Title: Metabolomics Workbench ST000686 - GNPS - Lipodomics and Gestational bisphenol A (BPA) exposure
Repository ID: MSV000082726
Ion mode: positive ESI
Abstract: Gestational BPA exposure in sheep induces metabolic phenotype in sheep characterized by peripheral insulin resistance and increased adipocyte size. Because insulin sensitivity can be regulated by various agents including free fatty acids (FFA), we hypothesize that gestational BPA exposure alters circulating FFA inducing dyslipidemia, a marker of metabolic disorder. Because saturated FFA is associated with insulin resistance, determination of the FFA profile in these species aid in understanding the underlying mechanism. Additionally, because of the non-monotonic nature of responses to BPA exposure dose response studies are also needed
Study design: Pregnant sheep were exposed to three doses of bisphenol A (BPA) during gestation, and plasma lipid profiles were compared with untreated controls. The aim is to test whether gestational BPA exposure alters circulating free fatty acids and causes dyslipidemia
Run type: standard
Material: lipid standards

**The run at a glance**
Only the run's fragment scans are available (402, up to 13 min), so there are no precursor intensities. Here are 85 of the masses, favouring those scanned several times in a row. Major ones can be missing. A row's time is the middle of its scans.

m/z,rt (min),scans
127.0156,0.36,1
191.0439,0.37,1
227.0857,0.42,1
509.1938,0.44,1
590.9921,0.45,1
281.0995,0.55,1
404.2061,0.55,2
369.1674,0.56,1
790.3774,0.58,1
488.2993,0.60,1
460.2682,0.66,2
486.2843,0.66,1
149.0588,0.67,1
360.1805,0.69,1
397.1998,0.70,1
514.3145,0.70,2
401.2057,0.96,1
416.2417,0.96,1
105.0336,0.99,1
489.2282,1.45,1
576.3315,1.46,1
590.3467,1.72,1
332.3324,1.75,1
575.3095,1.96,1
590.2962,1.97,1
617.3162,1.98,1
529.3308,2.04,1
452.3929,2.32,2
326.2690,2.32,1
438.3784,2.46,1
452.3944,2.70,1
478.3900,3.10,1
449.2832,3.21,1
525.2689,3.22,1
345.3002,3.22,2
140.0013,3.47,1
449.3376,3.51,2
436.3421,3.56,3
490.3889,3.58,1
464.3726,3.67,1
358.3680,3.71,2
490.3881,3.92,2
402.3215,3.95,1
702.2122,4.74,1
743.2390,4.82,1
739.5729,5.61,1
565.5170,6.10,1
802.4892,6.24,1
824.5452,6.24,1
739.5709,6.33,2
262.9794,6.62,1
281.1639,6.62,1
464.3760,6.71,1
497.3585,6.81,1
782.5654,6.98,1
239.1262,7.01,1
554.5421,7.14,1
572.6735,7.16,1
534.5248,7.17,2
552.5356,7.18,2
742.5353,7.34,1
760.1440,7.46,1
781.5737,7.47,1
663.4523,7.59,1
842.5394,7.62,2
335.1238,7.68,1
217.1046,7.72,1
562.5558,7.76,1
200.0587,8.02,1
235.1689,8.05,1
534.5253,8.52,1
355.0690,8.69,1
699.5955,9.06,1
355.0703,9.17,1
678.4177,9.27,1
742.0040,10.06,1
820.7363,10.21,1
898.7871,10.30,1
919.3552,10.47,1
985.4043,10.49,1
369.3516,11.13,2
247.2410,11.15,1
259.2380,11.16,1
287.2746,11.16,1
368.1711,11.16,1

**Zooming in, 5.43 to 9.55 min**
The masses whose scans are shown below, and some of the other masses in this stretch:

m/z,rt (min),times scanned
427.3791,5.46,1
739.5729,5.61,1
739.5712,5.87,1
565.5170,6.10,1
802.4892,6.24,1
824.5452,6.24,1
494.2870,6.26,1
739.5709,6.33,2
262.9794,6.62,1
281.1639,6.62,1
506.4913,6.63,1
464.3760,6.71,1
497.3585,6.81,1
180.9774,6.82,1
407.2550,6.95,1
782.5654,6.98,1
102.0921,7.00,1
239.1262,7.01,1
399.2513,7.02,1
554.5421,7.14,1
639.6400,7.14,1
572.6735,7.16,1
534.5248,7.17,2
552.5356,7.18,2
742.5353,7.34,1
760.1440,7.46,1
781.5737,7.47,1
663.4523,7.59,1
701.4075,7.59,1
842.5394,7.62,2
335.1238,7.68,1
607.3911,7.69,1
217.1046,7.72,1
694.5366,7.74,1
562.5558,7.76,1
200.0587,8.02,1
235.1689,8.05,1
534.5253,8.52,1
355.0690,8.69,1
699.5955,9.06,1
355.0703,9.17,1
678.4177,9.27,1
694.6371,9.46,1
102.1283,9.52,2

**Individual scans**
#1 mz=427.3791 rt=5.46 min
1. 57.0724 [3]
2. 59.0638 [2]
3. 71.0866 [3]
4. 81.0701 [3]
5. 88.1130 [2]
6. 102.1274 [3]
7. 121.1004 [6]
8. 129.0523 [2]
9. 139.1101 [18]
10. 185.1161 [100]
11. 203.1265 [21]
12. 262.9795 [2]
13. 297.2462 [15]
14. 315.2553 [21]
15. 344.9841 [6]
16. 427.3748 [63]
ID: C26H51O4+; most likely C26H50O4 as [M+H]+. No structure assigned. A better scan would help confirm this. (p = 0.93).
Fragment ions: m/z 427.3748 C26H51O4+ (precursor); m/z 203.1265 C10H19O4+; m/z 185.1161 C10H17O3+; m/z 121.1004 C9H13+

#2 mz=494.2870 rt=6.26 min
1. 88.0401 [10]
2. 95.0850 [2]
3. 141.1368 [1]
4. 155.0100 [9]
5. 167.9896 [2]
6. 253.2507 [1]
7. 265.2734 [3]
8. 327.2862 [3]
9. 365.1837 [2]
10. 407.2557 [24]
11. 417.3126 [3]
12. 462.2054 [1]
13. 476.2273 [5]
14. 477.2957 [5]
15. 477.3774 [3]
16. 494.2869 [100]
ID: Fragments with one fitting formula: 95.0850 C7H11+, 88.0401 C3H6NO2+.

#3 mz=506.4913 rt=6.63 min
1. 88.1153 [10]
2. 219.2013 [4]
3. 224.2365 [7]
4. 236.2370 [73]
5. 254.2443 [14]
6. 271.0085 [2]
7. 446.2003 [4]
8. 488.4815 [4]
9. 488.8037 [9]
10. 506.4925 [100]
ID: Formula candidates: C33H64NO2+ 0.80. Under C33H64NO2+: assigned ions: 488.4815 C33H62NO+, 236.2370 C16H30N+, 224.2365 C15H30N+.

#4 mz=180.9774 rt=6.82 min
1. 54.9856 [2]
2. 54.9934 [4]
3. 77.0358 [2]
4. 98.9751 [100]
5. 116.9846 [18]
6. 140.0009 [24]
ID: Reads as inorganic or metal-containing ion. (p = 0.80)

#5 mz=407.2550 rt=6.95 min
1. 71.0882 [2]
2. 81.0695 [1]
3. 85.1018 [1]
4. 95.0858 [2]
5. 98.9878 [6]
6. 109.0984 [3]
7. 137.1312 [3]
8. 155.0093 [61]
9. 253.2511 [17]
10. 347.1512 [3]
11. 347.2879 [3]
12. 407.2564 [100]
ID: Best ion formula, uncertain: C20H40O6P+. (p = 0.77).
Fragment ions: m/z 407.2564 C20H40O6P+ (precursor); m/z 253.2511 C17H33O+; m/z 155.0093 C3H8O5P+; m/z 137.1312 C10H17+
Candidates for C20H39O6P [M+H]+, with the chance of each: CCCCCCCCCCCCCCCCC(=O)OCC1COP(=O)(O)O1: 31%; something else: 69%

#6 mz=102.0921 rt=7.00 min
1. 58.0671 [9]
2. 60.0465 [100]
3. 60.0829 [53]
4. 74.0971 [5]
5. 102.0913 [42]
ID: Best ion formula, uncertain: C5H12NO+.

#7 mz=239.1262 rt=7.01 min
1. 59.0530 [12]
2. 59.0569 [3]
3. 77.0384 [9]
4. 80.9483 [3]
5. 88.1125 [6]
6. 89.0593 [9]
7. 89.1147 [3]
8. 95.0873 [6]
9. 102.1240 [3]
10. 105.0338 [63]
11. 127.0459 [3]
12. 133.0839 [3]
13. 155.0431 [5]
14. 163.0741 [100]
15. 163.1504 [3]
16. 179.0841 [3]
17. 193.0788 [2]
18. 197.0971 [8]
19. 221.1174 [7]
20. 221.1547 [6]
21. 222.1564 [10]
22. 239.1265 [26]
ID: Formula candidates: C13H19O4+ 0.71. The first would be C13H18O4 as [M+H]+. Under C13H19O4+: fragment formulas: 221.1174 C13H17O3+, 163.0741 C10H11O2+, 105.0338 C7H5O+, 89.0593 C4H9O2+, 77.0384 C6H5+.

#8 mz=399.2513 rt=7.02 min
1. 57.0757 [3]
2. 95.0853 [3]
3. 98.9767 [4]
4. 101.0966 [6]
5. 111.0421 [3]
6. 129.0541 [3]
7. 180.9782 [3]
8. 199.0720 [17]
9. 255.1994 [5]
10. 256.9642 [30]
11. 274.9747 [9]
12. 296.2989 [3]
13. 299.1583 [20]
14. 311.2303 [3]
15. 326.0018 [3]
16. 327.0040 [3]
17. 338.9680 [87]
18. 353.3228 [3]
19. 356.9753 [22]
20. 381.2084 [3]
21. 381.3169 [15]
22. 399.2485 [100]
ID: Best ion formula, uncertain: C18H40O7P+.

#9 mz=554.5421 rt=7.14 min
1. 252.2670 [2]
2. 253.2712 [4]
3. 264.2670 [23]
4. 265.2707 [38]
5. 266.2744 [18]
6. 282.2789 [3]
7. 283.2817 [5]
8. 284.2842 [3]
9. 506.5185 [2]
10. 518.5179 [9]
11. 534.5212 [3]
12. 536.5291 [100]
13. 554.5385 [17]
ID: Best ion formula, uncertain: C35H70NO3+. The selected precursor is its M+2 isotope peak.

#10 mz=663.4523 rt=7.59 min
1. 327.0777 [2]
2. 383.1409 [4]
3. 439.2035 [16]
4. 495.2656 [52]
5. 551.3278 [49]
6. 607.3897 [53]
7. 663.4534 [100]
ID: Level 2: Tris(2,4-di-tert-butylphenyl)phosphate | C42H63O4P | [M+H]+ | CC(C)(C)c1ccc(OP(=O)(Oc2ccc(C(C)(C)C)cc2C(C)(C)C)Oc2ccc(C(C)(C)C)cc2C(C)(C)C)c(C(C)(C)C)c1.
Fragment ions: m/z 663.4534 C42H64O4P+ (precursor); m/z 607.3897 C38H56O4P+ (loss of C4H8); m/z 551.3278 C34H48O4P+; m/z 495.2656 C30H40O4P+; m/z 439.2035 C26H32O4P+; m/z 383.1409 C22H24O4P+

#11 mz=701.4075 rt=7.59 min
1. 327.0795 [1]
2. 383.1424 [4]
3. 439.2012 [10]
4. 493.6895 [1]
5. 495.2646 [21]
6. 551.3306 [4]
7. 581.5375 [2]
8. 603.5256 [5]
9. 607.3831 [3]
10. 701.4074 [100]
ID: Appears at about the same time as scan 10, and the two masses fit one molecule, C42H63O4P, as [M+H]+ there and [M+K]+ here. The ion is then C42H63KO4P+.

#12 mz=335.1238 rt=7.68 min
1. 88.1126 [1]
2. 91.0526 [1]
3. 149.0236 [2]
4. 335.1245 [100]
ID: [M+Na]+ of C19H20O4; a weak lead is Benzyl butyl phthalate, CCCCOC(=O)c1ccccc1C(=O)OCc1ccccc1 or something close to it. (p = 0.66).
Fragment ions: m/z 335.1245 C19H20NaO4+ (precursor); m/z 149.0236 C8H5O3+

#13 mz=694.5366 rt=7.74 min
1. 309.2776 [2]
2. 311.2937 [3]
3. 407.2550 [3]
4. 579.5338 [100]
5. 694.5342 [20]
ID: The ion is C37H77NO8P+.

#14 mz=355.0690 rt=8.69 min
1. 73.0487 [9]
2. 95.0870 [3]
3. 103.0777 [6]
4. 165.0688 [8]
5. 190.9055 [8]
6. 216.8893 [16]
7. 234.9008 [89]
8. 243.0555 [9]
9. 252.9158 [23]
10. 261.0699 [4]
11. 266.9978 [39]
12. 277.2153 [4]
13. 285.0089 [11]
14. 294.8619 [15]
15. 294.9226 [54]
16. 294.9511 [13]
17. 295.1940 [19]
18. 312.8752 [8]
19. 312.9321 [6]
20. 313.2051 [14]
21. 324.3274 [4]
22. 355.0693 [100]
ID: Reads as siloxane background ion. (p = 0.95)

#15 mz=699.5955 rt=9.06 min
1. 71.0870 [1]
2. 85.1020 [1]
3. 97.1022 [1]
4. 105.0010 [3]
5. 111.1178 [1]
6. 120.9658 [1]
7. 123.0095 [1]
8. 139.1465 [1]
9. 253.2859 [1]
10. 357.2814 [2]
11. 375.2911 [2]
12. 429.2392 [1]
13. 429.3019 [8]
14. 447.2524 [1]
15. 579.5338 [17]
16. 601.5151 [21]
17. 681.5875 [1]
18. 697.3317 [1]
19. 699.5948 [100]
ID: Reads as inorganic or metal-containing ion. (p = 0.80)

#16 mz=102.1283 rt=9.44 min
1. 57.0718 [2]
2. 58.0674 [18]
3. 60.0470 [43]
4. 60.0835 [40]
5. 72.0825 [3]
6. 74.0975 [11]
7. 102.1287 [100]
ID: Best ion formula, uncertain: C6H16N+.

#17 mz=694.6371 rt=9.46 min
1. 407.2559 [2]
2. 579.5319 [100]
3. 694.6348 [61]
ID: Best ion formula, uncertain: C43H84NO5+. (p = 0.70).
Fragment ions: m/z 694.6348 C43H84NO5+ (precursor); m/z 579.5319 C37H71O4+

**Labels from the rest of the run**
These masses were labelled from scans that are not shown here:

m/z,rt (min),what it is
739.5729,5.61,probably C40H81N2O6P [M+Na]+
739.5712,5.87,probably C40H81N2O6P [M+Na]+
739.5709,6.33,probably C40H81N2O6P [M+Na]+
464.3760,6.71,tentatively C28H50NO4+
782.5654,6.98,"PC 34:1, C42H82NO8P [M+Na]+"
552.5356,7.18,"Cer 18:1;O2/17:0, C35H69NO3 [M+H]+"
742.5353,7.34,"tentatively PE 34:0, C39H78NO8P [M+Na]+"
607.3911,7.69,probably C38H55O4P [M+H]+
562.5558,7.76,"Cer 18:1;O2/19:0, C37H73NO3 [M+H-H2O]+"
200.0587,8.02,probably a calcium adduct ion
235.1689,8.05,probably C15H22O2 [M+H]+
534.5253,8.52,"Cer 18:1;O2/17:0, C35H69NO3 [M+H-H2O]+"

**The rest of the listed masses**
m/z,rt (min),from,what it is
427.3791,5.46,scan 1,probably C26H50O4 [M+H]+
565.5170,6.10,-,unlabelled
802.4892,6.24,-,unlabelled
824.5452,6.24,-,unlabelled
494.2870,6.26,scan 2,unlabelled
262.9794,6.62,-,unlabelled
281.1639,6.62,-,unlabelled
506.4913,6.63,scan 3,unlabelled
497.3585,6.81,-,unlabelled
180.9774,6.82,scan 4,probably an inorganic or metal-containing ion
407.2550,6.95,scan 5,tentatively C20H40O6P+
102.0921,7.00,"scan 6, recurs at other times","tentatively C5H12NO+ (perhaps background, or a peak's tail)"
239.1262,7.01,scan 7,unlabelled
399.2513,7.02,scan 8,tentatively C18H40O7P+
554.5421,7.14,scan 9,perhaps an isotope peak of C35H70NO3+
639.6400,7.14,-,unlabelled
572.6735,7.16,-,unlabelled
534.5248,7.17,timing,probably [M+H-H2O]+ of the molecule that gives 552.5356 (Cer 18:1;O2/17:0)
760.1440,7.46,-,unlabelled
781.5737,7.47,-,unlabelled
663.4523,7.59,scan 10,"putatively Tris(2,4-di-tert-butylphenyl)phosphate, C42H63O4P [M+H]+, usually a lab contaminant"
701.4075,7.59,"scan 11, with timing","probably [M+K]+ of the molecule that gives 663.4523 (putatively Tris(2,4-di-tert-butylphenyl)phosphate), usually a lab contaminant"
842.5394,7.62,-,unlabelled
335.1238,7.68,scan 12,"tentatively Benzyl butyl phthalate or an isomer, C19H20O4 [M+Na]+, usually a lab contaminant"
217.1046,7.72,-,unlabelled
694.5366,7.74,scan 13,probably C37H77NO8P+
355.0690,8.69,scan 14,probably a siloxane background ion
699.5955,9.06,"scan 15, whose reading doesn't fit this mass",unlabelled
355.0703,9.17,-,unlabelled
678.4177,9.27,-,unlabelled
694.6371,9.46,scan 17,tentatively C43H84NO5+
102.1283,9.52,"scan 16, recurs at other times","tentatively C6H16N+ (perhaps background, or a peak's tail)"

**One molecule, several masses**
- At 7.18 min, 2 masses probably come from one molecule, Cer 18:1;O2/17:0 (C35H69NO3): 552.5356 [M+H]+ and 534.5248 [M+H-H2O]+.
- At 7.59 min, 2 masses probably come from one molecule, putatively Tris(2,4-di-tert-butylphenyl)phosphate (C42H63O4P), usually a lab contaminant: 663.4523 [M+H]+ and 701.4075 [M+K]+.